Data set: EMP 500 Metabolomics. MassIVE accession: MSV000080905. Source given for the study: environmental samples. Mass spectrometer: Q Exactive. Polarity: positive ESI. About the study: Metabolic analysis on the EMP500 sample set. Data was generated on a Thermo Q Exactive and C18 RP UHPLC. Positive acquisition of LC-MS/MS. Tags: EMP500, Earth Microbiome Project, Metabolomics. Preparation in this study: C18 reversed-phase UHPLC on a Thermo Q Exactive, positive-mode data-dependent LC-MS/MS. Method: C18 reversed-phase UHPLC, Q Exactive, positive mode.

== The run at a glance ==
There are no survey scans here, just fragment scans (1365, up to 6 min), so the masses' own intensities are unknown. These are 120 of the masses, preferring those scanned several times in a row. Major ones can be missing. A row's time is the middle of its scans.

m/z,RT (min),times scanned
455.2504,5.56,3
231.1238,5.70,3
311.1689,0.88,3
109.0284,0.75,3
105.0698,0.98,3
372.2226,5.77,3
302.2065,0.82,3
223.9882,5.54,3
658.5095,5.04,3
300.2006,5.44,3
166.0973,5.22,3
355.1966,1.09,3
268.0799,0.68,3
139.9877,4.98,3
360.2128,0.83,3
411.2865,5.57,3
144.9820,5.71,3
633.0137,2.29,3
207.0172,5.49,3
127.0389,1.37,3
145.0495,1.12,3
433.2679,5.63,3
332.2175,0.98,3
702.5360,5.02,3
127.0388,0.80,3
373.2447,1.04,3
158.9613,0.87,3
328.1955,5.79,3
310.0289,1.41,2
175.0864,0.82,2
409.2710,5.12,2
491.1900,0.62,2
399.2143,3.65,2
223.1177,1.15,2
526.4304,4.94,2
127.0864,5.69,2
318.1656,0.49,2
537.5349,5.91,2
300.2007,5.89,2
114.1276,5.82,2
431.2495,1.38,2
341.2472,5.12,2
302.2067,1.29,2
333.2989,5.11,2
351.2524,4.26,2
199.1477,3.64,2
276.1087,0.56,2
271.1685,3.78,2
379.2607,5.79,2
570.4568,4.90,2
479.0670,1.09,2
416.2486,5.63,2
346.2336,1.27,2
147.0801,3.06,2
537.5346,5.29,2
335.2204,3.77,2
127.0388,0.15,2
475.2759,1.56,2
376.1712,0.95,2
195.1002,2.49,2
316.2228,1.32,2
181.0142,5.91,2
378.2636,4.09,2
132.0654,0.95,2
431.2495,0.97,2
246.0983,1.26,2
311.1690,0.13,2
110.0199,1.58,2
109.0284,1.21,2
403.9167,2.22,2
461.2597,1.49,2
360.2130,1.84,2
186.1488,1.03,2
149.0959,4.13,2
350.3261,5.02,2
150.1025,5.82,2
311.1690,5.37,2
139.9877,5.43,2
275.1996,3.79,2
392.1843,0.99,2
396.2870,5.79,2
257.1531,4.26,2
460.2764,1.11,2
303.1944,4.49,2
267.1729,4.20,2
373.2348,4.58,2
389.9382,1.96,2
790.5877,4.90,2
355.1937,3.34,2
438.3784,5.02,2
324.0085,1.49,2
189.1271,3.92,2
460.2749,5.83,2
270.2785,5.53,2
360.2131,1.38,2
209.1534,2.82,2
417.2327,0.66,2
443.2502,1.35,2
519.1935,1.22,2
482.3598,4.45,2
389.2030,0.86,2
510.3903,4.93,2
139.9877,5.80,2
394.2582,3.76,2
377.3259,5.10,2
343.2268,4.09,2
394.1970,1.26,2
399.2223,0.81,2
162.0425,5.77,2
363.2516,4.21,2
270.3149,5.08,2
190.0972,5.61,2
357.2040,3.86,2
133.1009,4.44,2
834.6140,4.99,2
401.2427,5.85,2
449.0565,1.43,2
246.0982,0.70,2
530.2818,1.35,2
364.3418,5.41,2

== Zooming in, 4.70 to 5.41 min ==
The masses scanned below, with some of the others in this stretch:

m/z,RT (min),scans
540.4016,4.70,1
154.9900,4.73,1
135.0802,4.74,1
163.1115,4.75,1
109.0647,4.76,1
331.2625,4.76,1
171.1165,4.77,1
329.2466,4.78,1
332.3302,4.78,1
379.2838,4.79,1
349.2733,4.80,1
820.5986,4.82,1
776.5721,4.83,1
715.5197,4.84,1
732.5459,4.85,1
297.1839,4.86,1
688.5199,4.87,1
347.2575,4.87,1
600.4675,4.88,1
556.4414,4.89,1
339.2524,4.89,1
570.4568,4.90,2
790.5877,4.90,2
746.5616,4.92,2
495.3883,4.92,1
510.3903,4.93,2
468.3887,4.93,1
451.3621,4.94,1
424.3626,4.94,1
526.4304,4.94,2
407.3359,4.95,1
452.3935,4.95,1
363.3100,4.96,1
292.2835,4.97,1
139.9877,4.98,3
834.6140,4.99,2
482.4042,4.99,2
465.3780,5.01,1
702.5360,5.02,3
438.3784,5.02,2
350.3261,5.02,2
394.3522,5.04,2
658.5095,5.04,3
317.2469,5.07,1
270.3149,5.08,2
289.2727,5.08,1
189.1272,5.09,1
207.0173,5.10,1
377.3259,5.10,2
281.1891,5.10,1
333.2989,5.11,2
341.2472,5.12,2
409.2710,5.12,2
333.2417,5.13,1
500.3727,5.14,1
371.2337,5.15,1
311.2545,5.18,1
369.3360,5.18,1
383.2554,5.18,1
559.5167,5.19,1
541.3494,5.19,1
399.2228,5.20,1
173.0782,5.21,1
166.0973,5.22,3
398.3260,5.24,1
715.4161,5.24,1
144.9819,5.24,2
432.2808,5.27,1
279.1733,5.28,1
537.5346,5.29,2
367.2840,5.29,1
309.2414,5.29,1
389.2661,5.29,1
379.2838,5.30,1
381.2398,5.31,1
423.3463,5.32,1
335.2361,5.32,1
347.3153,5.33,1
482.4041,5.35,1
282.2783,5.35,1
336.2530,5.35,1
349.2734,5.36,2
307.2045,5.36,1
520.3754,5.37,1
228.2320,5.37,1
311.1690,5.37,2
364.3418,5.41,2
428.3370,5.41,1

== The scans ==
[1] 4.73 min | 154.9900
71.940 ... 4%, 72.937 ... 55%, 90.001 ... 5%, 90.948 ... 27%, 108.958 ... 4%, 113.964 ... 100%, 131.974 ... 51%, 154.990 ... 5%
Likely inorganic or metal-containing ion. Estimated probability 0.80.

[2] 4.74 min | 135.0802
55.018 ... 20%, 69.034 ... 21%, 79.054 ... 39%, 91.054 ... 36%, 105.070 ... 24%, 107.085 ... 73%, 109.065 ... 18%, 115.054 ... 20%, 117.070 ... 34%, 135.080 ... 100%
Composition C9H11O+; not identified further. Estimated probability 1.00.
Peaks:
  135.080: precursor
  117.070: C9H9+ (H2O lost)
  109.065: C7H9O+ (C2H2 lost)
  107.085: C8H11+ (CO lost)
  105.070: C8H9+ (CH2O lost)
  91.054: C7H7+ (C2H4O lost)
  79.054: C6H7+ (C3H4O lost)
  69.034: C4H5O+ (C5H6 lost)
  55.018: C3H3O+ (C6H8 lost)

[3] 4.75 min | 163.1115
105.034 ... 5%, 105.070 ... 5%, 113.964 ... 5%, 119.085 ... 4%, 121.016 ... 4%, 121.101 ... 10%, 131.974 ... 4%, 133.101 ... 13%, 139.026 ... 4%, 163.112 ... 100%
Composition C11H15O+; not identified further. Estimated probability 0.99.
Peaks:
  163.112: precursor
  133.101: C10H13+ (CH2O lost)
  121.101: C9H13+ (C2H2O lost)
  119.085: C9H11+ (C2H4O lost)
  105.070: C8H9+ (C3H6O lost)
  105.034: C7H5O+ (C4H10 lost)

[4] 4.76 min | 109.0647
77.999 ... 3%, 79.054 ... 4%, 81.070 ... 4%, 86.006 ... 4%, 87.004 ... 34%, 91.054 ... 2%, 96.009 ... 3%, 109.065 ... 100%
Tentative composition C7H9O+. May be an in-source fragment.

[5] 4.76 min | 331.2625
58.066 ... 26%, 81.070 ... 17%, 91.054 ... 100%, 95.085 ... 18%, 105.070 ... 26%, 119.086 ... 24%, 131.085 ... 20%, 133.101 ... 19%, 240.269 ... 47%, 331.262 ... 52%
Likely formula C22H34O2 ([M+H]+, ion C22H35O2+). Estimated probability 0.78. Likely class: Fatty Acyls.
Peaks:
  331.262: precursor
  133.101: C10H13+
  131.085: C10H11+
  119.086: C9H11+
  105.070: C8H9+
  95.085: C7H11+
  91.054: C7H7+
  81.070: C6H9+

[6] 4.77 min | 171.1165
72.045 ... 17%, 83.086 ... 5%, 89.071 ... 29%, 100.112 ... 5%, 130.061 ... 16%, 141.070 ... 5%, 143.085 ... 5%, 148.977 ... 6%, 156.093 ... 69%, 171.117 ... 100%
Tentative composition C13H15+. Estimated probability 0.83.
Peaks:
  171.117: precursor
  156.093: C12H12+•
  143.085: C11H11+ (C2H4 lost)
  141.070: C11H9+ (C2H6 lost)
  83.086: C6H11+ (C7H4 lost)

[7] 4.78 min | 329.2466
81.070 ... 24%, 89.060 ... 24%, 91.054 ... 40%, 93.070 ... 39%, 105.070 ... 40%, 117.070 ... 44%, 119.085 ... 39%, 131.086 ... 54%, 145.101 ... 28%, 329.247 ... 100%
Probably FA 22:5;O, C22H34O3, as [M+H-H2O]+. Estimated probability 0.81.
Peaks:
  329.247: precursor
  145.101: C11H13+
  131.086: C10H11+
  119.085: C9H11+
  117.070: C9H9+
  105.070: C8H9+
  93.070: C7H9+
  91.054: C7H7+
  81.070: C6H9+

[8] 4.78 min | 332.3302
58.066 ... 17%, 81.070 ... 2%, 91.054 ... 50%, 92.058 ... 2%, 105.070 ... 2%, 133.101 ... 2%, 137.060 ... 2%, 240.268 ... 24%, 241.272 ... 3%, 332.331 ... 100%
Likely Benzyl-dimethyl-tetradecylammonium, CCCCCCCCCCCCCC[N+](C)(C)Cc1ccccc1 or a close isomer (C23H42N, [M]+). Estimated probability 0.85. Likely class: Benzene and substituted derivatives.
Peaks:
  332.331: precursor
  240.268: C16H34N+ (C7H8 lost)
  105.070: C8H9+
  91.054: C7H7+
  58.066: C3H8N+

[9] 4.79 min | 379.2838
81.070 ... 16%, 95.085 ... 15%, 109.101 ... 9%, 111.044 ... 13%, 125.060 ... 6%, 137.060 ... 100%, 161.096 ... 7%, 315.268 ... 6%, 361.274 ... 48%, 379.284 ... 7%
Composition C23H39O4+; not identified further. Estimated probability 1.00.
Peaks:
  379.284: precursor
  361.274: C23H37O3+ (H2O lost)
  315.268: C22H35O+ (CH2O2 + H2O lost)
  161.096: C11H13O+
  137.060: C8H9O2+
  125.060: C7H9O2+
  111.044: C6H7O2+
  109.101: C8H13+
  95.085: C7H11+
  81.070: C6H9+

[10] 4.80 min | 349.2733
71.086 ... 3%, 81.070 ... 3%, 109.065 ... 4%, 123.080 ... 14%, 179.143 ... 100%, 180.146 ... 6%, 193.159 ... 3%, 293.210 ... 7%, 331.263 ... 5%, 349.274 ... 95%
Likely formula C22H36O3 ([M+H]+, ion C22H37O3+). Estimated probability 0.93.
Candidates for C22H36O3 [M+H]+, with the chance of each:
  12,15-Epoxy-13,14-dimethyleicosa-10,12,14-trienoic acid, CCCCCc1oc(C=CCCCCCCCCC(=O)O)c(C)c1C: 0.50
  10-(4-octylfuran-3-yl)dec-8-enoic acid, CCCCCCCCc1cocc1CC=CCCCCCCC(=O)O: 0.04
  none of these: 0.46
Peaks:
  349.274: precursor
  331.263: C22H35O2+ (H2O lost)
  293.210: C18H29O3+ (C4H8 lost)
  179.143: C12H19O+
  123.080: C8H11O+
  109.065: C7H9O+

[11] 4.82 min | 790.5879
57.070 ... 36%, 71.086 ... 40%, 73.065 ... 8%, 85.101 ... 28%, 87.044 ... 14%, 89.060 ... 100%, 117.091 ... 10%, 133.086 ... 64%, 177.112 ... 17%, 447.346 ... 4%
Likely formula C39H80O14 ([M+NH4]+, ion C39H84NO14+). Estimated probability 0.90. Likely class: Organooxygen compounds.
Candidates for C39H80O14 [M+NH4]+, with the chance of each:
  CCCCCCCCCCCCCOCCOCCOCCOCCOCCOCCOCCOCCOCCOCCOCCOCCOCCO: 0.26
  CC(C)CCCCCCCCCCOCCOCCOCCOCCOCCOCCOCCOCCOCCOCCOCCOCCOCCO: 0.05
  none of these: 0.69
Peaks:
  177.112: C8H17O4+
  133.086: C6H13O3+
  117.091: C6H13O2+
  89.060: C4H9O2+
  87.044: C4H7O2+
  85.101: C6H13+
  73.065: C4H9O+
  71.086: C5H11+
  57.070: C4H9+

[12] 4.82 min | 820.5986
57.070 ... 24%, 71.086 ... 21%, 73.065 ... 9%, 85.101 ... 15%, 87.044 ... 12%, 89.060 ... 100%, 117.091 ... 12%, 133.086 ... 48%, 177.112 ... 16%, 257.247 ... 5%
Likely formula C40H82O15 ([M+NH4]+, ion C40H86NO15+). Estimated probability 0.88.
Candidates for C40H82O15 [M+NH4]+, with the chance of each:
  CCCCCCCCCCCCOCCOCCOCCOCCOCCOCCOCCOCCOCCOCCOCCOCCOCCOCCO: 0.42
  none of these: 0.58
Peaks:
  257.247: C16H33O2+
  177.112: C8H17O4+
  133.086: C6H13O3+
  117.091: C6H13O2+
  89.060: C4H9O2+
  87.044: C4H7O2+
  85.101: C6H13+
  73.065: C4H9O+
  71.086: C5H11+
  57.070: C4H9+

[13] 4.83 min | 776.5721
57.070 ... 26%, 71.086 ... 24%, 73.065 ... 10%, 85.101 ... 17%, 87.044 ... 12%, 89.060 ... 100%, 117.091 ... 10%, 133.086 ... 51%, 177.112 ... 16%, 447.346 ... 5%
Likely formula C38H78O14 ([M+NH4]+, ion C38H82NO14+). Estimated probability 0.93. Likely class: Organooxygen compounds.
Candidates for C38H78O14 [M+NH4]+, with the chance of each:
  CCCCCCCCCCCCOCCOCCOCCOCCOCCOCCOCCOCCOCCOCCOCCOCCOCCO: 0.47
  none of these: 0.53
Peaks:
  177.112: C8H17O4+
  133.086: C6H13O3+
  117.091: C6H13O2+
  89.060: C4H9O2+
  87.044: C4H7O2+
  85.101: C6H13+
  73.065: C4H9O+
  71.086: C5H11+
  57.070: C4H9+

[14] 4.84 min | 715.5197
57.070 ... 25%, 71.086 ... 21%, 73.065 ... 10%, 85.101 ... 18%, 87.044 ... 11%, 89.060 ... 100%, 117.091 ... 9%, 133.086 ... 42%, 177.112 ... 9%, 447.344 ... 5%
Likely formula C36H74O13 ([M+H]+, ion C36H75O13+). Estimated probability 0.97. Likely class: Organooxygen compounds.
Candidates for C36H74O13 [M+H]+, with the chance of each:
  CCCCCCCCCCCCOCCOCCOCCOCCOCCOCCOCCOCCOCCOCCOCCOCCO: 0.49
  none of these: 0.51
Peaks:
  177.112: C8H17O4+
  133.086: C6H13O3+
  117.091: C6H13O2+
  89.060: C4H9O2+
  87.044: C4H7O2+
  85.101: C6H13+
  73.065: C4H9O+
  71.086: C5H11+
  57.070: C4H9+

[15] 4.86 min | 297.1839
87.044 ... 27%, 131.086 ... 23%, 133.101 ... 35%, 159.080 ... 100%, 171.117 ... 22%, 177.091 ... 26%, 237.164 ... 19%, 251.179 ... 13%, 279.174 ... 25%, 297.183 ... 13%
Likely formula C20H24O2 ([M+H]+, ion C20H25O2+). Estimated probability 0.77. Likely class: Prenol lipids.
Peaks:
  297.183: precursor
  279.174: C20H23O+ (H2O lost)
  251.179: C19H23+ (CH2O2 lost)
  237.164: C18H21+ (C2H4O2 lost)
  177.091: C11H13O2+
  171.117: C13H15+
  159.080: C11H11O+
  133.101: C10H13+
  131.086: C10H11+
  87.044: C4H7O2+

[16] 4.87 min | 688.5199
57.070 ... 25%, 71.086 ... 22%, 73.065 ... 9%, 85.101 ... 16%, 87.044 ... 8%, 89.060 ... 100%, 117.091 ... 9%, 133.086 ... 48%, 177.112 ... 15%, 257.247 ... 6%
[M+NH4]+ of C34H70O12; a weak lead is CCCCCCCCCCCCOCCOCCOCCOCCOCCOCCOCCOCCOCCOCCOCCO or something close to it. Estimated probability 0.57. Likely class: Organooxygen compounds.
Peaks:
  257.247: C16H33O2+
  177.112: C8H17O4+
  133.086: C6H13O3+
  117.091: C6H13O2+
  89.060: C4H9O2+
  87.044: C4H7O2+
  85.101: C6H13+
  73.065: C4H9O+
  71.086: C5H11+
  57.070: C4H9+

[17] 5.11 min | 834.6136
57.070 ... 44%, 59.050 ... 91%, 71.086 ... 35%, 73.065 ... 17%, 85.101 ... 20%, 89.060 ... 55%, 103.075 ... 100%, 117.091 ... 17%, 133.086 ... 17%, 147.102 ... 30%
Likely formula C41H84O15 ([M+NH4]+, ion C41H88NO15+). Estimated probability 0.97. Likely class: Organooxygen compounds.
Candidates for C41H84O15 [M+NH4]+, with the chance of each:
  CCCCCCCCCCCCOCCOCCOCCOCCOCCOCCOCCOCCOCCOCCOCCOCCOCCOCCOC (in silico): 0.12
  CCCCCCCCCCCCCOCCOCCOCCOCCOCCOCCOCCOCCOCCOCCOCCOCCOCCOCCO: 0.07
  none of these: 0.81
Peaks:
  147.102: C7H15O3+
  133.086: C6H13O3+
  117.091: C6H13O2+
  103.075: C5H11O2+
  89.060: C4H9O2+
  85.101: C6H13+
  73.065: C4H9O+
  71.086: C5H11+
  59.050: C3H7O+
  57.070: C4H9+

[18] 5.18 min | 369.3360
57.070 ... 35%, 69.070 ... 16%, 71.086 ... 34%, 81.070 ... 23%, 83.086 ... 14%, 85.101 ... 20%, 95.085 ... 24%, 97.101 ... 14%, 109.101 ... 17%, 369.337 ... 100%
Probably MG 20:0, C23H46O4, as [M+H-H2O]+. Estimated probability 0.80.
Peaks:
  369.337: precursor
  109.101: C8H13+
  97.101: C7H13+
  95.085: C7H11+
  85.101: C6H13+
  83.086: C6H11+
  81.070: C6H9+
  71.086: C5H11+
  69.070: C5H9+
  57.070: C4H9+

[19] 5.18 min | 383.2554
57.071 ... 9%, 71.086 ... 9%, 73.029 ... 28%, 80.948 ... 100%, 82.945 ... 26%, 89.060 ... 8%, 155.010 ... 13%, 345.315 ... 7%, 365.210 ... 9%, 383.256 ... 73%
Tentative composition C25H35O3+. This scan alone may not settle the call. Some main peaks are unassigned, so the spectrum may be mixed.

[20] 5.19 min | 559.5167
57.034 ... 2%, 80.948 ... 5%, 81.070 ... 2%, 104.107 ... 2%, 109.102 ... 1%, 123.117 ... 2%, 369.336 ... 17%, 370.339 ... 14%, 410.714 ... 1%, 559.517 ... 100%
[M+Na]+ of C34H68N2O2; a weak lead is N-[2-(hexadecanoylamino)ethyl]hexadecanamide, CCCCCCCCCCCCCCCC(=O)NCCNC(=O)CCCCCCCCCCCCCCC or something close to it. Estimated probability 0.62. Likely class: Fatty Acyls. This ion alone may not settle the call.
Peaks:
  559.517: precursor
  123.117: C9H15+
  109.102: C8H13+
  104.107: C5H14NO+
  81.070: C6H9+
  57.034: C3H5O+

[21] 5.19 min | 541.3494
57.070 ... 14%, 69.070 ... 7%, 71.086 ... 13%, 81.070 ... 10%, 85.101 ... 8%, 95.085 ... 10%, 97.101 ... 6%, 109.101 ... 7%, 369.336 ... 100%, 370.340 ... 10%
Probably LPG 20:0, C26H53O9P, as [M+H]+. Estimated probability 0.75.
Peaks:
  369.336: C23H45O3+
  109.101: C8H13+
  97.101: C7H13+
  95.085: C7H11+
  85.101: C6H13+
  81.070: C6H9+
  71.086: C5H11+
  69.070: C5H9+
  57.070: C4H9+

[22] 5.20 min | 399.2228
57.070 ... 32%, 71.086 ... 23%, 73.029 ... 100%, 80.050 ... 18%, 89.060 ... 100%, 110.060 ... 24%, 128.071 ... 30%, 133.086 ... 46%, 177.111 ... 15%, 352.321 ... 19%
Likely formula C17H34O10 ([M+H]+, ion C17H35O10+). This scan alone may not settle the call. Estimated probability 0.80.
Candidates for C17H34O10 [M+H]+, with the chance of each:
  O=COCCOCCOCCOCCOCCOCCOCCOCCO (in silico): 0.12
  O=C(O)CCOCCOCCOCCOCCOCCOCCOCCO: 0.11
  none of these: 0.77
Peaks:
  177.111: C8H17O4+
  133.086: C6H13O3+
  89.060: C4H9O2+
  73.029: C3H5O2+
  71.086: C5H11+
  57.070: C4H9+

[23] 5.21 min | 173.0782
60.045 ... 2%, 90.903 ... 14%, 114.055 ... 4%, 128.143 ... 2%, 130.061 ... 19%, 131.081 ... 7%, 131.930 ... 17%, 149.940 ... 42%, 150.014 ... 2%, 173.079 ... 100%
Tentative composition C6H14NaO4+. This ion alone may not settle the call.

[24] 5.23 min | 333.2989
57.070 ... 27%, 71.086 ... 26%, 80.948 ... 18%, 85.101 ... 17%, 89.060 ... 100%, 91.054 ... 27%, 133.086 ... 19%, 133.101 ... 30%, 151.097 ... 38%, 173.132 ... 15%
Likely formula C19H40O4 ([M+H]+, ion C19H41O4+). Estimated probability 0.90. Likely class: Organooxygen compounds.
Candidates for C19H40O4 [M+H]+, with the chance of each:
  2-[2-(2-tridecoxyethoxy)ethoxy]ethanol, CCCCCCCCCCCCCOCCOCCOCCO: 0.38
  2-[2-[2-(2-pentyloctoxy)ethoxy]ethoxy]ethanol, CCCCCCC(CCCCC)COCCOCCOCCO: 0.04
  none of these: 0.58
Peaks:
  151.097: C6H15O4+
  133.101: C10H13+
  91.054: C7H7+
  85.101: C6H13+
  71.086: C5H11+
  57.070: C4H9+

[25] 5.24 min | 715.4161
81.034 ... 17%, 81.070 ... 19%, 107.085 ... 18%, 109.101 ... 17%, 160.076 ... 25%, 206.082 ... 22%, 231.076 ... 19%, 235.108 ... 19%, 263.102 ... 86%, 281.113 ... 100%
Small ions: 109.101 C8H13+, 107.085 C8H11+, 81.070 C6H9+, 81.034 C5H5O+. No formula scored well. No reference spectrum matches.

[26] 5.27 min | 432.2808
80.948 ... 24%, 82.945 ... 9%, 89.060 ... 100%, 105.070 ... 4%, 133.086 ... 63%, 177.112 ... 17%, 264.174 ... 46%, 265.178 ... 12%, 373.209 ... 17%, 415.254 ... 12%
[M+NH4]+ of C18H38O10, probably Nonaethylene glycol, OCCOCCOCCOCCOCCOCCOCCOCCOCCO. Estimated probability 0.82. Likely class: Organooxygen compounds.
Candidates for C18H38O10 [M+NH4]+, with the chance of each:
  Nonaethylene glycol, OCCOCCOCCOCCOCCOCCOCCOCCOCCO: 0.82
  none of these: 0.18
Peaks:
  415.254: C18H39O10+ (NH3 lost)
  373.209: C15H33O10+ (C3H9N lost)
  177.112: C8H17O4+ from *CCOCCOCCOCCO
  133.086: C6H13O3+ from *CCOCCOCCO
  105.070: C8H9+
  89.060: C4H9O2+ from *CCOCCO

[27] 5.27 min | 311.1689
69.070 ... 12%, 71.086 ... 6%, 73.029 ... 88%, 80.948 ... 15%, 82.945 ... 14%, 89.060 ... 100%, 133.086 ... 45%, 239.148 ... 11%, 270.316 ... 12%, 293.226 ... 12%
Likely formula C13H26O8 ([M+H]+, ion C13H27O8+). Estimated probability 0.88.
Candidates for C13H26O8 [M+H]+, with the chance of each:
  O=COCCOCCOCCOCCOCCOCCO: 0.51
  none of these: 0.49
Peaks:
  239.148: C10H23O6+ (C3H4O2 lost)
  133.086: C6H13O3+
  89.060: C4H9O2+
  73.029: C3H5O2+
  71.086: C5H11+
  69.070: C5H9+

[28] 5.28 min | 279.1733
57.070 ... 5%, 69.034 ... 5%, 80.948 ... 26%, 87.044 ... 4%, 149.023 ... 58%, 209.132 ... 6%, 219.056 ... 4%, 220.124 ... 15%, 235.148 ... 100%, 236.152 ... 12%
Small ions: 69.034 C4H5O+. Formula candidates: C12H27N2O3S+, score 0.14. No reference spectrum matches.

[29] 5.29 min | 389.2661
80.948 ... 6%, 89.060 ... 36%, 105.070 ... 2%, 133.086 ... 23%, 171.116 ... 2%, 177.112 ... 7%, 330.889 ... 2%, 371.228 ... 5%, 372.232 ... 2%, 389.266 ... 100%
Likely formula C22H38O4 ([M+Na]+, ion C22H38NaO4+). This ion alone may not settle the call. Estimated probability 0.75.
Peaks:
  389.266: precursor
  171.116: C13H15+
  105.070: C8H9+

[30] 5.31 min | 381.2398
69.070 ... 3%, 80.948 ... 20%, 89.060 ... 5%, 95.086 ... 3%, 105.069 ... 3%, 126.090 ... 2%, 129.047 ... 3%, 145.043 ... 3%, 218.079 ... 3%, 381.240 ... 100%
Tentative composition C23H34NaO3+.

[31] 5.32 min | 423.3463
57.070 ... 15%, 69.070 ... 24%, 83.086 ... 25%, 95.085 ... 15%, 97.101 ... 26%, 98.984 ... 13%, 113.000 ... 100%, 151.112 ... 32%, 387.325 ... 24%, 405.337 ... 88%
Tentative composition C26H47O4+. Estimated probability 0.65.
Peaks:
  405.337: C26H45O3+ (H2O lost)
  387.325: C26H43O2+ (2 H2O lost)
  151.112: C10H15O+
  97.101: C7H13+
  95.085: C7H11+
  83.086: C6H11+
  69.070: C5H9+
  57.070: C4H9+

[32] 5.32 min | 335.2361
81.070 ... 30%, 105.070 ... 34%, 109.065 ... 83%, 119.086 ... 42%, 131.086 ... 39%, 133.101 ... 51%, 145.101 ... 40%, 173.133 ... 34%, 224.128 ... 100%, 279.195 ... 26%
Small ions: 173.133 C13H17+, 145.101 C11H13+, 133.101 C10H13+, 131.086 C10H11+, 119.086 C9H11+, 105.070 C8H9+, 81.070 C6H9+. No formula scored well. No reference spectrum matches.

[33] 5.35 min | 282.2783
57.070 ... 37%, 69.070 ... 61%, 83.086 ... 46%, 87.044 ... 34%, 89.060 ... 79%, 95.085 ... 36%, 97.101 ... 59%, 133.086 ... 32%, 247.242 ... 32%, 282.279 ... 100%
Composition C18H36NO+; not identified further. Estimated probability 1.00. Likely class: Fatty Acyls.
Peaks:
  282.279: precursor
  247.242: C18H31+ (H2O + NH3 lost)
  97.101: C7H13+
  95.085: C7H11+
  83.086: C6H11+
  69.070: C5H9+
  57.070: C4H9+

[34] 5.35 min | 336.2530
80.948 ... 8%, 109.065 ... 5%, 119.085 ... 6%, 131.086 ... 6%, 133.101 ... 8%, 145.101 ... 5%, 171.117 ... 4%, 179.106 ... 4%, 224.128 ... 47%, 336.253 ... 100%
Tentative composition C20H34NO3+. Estimated probability 0.75.
Peaks:
  336.253: precursor
  224.128: C12H18NO3+
  179.106: C11H15O2+
  171.117: C13H15+
  145.101: C11H13+
  133.101: C10H13+
  131.086: C10H11+
  119.085: C9H11+
  109.065: C7H9O+

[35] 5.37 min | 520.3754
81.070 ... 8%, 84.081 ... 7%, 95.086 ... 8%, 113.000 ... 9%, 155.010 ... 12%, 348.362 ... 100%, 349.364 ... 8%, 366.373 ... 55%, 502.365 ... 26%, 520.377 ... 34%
Likely formula C27H54NO6P ([M+H]+, ion C27H55NO6P+). Estimated probability 0.81. Likely class: Glycerophospholipids.
Peaks:
  520.377: precursor
  502.365: C27H53NO5P+ (H2O lost)
  366.373: C24H48NO+
  348.362: C24H46N+
  155.010: C3H8O5P+
  113.000: CH6O4P+
  95.086: C7H11+
  84.081: C5H10N+
  81.070: C6H9+

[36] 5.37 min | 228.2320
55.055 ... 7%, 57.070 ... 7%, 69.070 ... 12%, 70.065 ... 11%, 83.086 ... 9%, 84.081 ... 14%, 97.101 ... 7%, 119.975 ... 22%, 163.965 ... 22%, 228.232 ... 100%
Tentative composition C14H30NO+. This scan alone may not settle the call.

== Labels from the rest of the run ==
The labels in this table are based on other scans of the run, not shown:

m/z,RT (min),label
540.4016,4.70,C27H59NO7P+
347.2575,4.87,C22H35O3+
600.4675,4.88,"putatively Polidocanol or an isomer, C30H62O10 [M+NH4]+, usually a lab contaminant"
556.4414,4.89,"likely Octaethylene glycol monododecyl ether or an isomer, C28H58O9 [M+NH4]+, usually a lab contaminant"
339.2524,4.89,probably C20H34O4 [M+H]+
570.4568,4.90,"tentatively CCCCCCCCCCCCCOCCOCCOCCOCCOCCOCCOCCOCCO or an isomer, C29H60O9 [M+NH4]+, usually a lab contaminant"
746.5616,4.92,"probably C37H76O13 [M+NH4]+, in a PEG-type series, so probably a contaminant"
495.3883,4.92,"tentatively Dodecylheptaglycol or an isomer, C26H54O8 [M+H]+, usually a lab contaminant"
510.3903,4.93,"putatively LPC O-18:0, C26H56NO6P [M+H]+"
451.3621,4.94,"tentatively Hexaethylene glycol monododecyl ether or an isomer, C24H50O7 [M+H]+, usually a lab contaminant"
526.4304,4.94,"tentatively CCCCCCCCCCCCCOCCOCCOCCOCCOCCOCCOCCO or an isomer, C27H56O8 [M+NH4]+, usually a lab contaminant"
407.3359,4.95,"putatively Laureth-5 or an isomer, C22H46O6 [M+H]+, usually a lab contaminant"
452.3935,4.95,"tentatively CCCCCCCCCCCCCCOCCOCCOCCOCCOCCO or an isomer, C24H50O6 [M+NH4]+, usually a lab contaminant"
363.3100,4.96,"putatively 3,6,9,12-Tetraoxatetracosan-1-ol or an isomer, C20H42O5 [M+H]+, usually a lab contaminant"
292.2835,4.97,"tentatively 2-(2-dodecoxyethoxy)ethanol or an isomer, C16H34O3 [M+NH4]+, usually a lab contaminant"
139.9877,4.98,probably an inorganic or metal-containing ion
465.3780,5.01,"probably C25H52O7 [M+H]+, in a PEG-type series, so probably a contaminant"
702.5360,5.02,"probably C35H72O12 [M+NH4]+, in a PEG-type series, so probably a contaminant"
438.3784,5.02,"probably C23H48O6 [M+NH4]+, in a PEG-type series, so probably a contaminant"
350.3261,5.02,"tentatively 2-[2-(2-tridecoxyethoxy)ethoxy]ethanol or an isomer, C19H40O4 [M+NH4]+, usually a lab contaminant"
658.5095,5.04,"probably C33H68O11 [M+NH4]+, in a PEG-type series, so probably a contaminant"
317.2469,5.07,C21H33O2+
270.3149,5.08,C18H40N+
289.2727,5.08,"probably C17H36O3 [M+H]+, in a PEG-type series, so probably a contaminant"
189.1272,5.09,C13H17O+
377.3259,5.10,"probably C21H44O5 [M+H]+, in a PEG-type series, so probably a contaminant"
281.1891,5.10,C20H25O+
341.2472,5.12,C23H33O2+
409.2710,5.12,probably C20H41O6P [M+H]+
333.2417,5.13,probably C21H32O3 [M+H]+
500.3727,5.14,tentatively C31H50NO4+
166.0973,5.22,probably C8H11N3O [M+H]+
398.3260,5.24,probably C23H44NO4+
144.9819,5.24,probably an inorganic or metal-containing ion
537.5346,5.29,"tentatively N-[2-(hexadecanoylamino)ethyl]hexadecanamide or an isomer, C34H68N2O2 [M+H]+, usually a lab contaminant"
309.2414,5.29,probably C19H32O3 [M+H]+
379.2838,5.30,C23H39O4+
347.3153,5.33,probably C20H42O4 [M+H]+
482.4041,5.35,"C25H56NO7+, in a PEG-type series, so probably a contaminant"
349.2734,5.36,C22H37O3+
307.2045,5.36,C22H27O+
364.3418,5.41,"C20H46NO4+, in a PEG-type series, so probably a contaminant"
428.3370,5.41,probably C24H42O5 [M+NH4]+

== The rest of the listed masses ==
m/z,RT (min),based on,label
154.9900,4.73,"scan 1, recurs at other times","probably an inorganic or metal-containing ion (perhaps background, or a peak's tail)"
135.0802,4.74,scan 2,C9H11O+
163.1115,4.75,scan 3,C11H15O+
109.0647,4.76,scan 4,tentatively C7H9O+
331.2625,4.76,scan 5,probably C22H34O2 [M+H]+
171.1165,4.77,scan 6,tentatively C13H15+
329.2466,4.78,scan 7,"likely FA 22:5;O, C22H34O3 [M+H-H2O]+"
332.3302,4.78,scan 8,"likely Benzyl-dimethyl-tetradecylammonium or an isomer, C23H42N [M]+, usually a lab contaminant"
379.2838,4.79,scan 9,C23H39O4+
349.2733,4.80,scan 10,probably C22H36O3 [M+H]+
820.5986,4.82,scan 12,"probably C40H82O15 [M+NH4]+, in a PEG-type series, so probably a contaminant"
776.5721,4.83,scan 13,"probably C38H78O14 [M+NH4]+, in a PEG-type series, so probably a contaminant"
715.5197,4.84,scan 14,probably C36H74O13 [M+H]+
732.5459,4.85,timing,probably [M+NH4]+ of the molecule that gives 715.5197 (C36H74O13)
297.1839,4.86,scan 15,probably C20H24O2 [M+H]+
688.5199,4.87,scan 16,"tentatively CCCCCCCCCCCCOCCOCCOCCOCCOCCOCCOCCOCCOCCOCCOCCO or an isomer, C34H70O12 [M+NH4]+, usually a lab contaminant"
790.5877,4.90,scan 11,"probably C39H80O14 [M+NH4]+, in a PEG-type series, so probably a contaminant"
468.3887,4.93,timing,"probably [M+NH4]+ of the molecule that gives 451.3621 (tentatively Hexaethylene glycol monododecyl ether or an isomer), usually a lab contaminant"
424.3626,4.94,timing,"probably [M+NH4]+ of the molecule that gives 407.3359 (putatively Laureth-5 or an isomer), usually a lab contaminant"
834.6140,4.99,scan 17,"probably C41H84O15 [M+NH4]+, in a PEG-type series, so probably a contaminant"
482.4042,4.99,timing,"probably [M+NH4]+ of the molecule that gives 465.3780 (C25H52O7), in a PEG-type series, so probably a contaminant"
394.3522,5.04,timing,"probably [M+NH4]+ of the molecule that gives 377.3259 (C21H44O5), in a PEG-type series, so probably a contaminant"
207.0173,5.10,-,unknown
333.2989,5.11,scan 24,"probably C19H40O4 [M+H]+, in a PEG-type series, so probably a contaminant"
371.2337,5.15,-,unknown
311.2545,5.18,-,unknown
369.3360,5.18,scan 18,"likely MG 20:0, C23H46O4 [M+H-H2O]+"
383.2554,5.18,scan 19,tentatively C25H35O3+ (the spectrum may be mixed)
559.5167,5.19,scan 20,"tentatively N-[2-(hexadecanoylamino)ethyl]hexadecanamide or an isomer, C34H68N2O2 [M+Na]+, usually a lab contaminant"
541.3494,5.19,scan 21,"likely LPG 20:0, C26H53O9P [M+H]+"
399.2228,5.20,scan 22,probably C17H34O10 [M+H]+
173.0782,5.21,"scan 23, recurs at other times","tentatively C6H14NaO4+ (perhaps background, or a peak's tail)"
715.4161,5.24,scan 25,unknown
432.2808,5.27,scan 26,"likely Nonaethylene glycol, C18H38O10 [M+NH4]+, usually a lab contaminant"
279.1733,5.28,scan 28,unknown
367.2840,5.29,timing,probably [M+H]+ of the molecule that gives 389.2661 (C22H38O4)
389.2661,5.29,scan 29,probably C22H38O4 [M+Na]+
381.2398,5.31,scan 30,tentatively C23H34NaO3+
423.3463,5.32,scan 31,tentatively C26H47O4+
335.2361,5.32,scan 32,unknown
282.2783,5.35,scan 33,C18H36NO+
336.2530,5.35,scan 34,tentatively C20H34NO3+
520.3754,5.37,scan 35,probably C27H54NO6P [M+H]+
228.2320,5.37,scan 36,tentatively C14H30NO+
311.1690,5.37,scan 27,probably C13H26O8 [M+H]+

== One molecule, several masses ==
- At 4.84 min, 2 masses probably come from one molecule, C36H74O13: 715.5197 [M+H]+ and 732.5459 [M+NH4]+.
- At 4.94 min, 2 masses probably come from one molecule, tentatively Hexaethylene glycol monododecyl ether or an isomer (C24H50O7), usually a lab contaminant: 451.3621 [M+H]+ and 468.3887 [M+NH4]+.
- At 4.95 min, 2 masses probably come from one molecule, putatively Laureth-5 or an isomer (C22H46O6), usually a lab contaminant: 407.3359 [M+H]+ and 424.3626 [M+NH4]+.
- At 5.01 min, 2 masses probably come from one molecule, C25H52O7, in a PEG-type series, so probably a contaminant: 465.3780 [M+H]+ and 482.4042 [M+NH4]+.
- At 5.10 min, 2 masses probably come from one molecule, C21H44O5, in a PEG-type series, so probably a contaminant: 377.3259 [M+H]+ and 394.3522 [M+NH4]+.
- At 5.29 min, 2 masses probably come from one molecule, C22H38O4: 389.2661 [M+Na]+ and 367.2840 [M+H]+.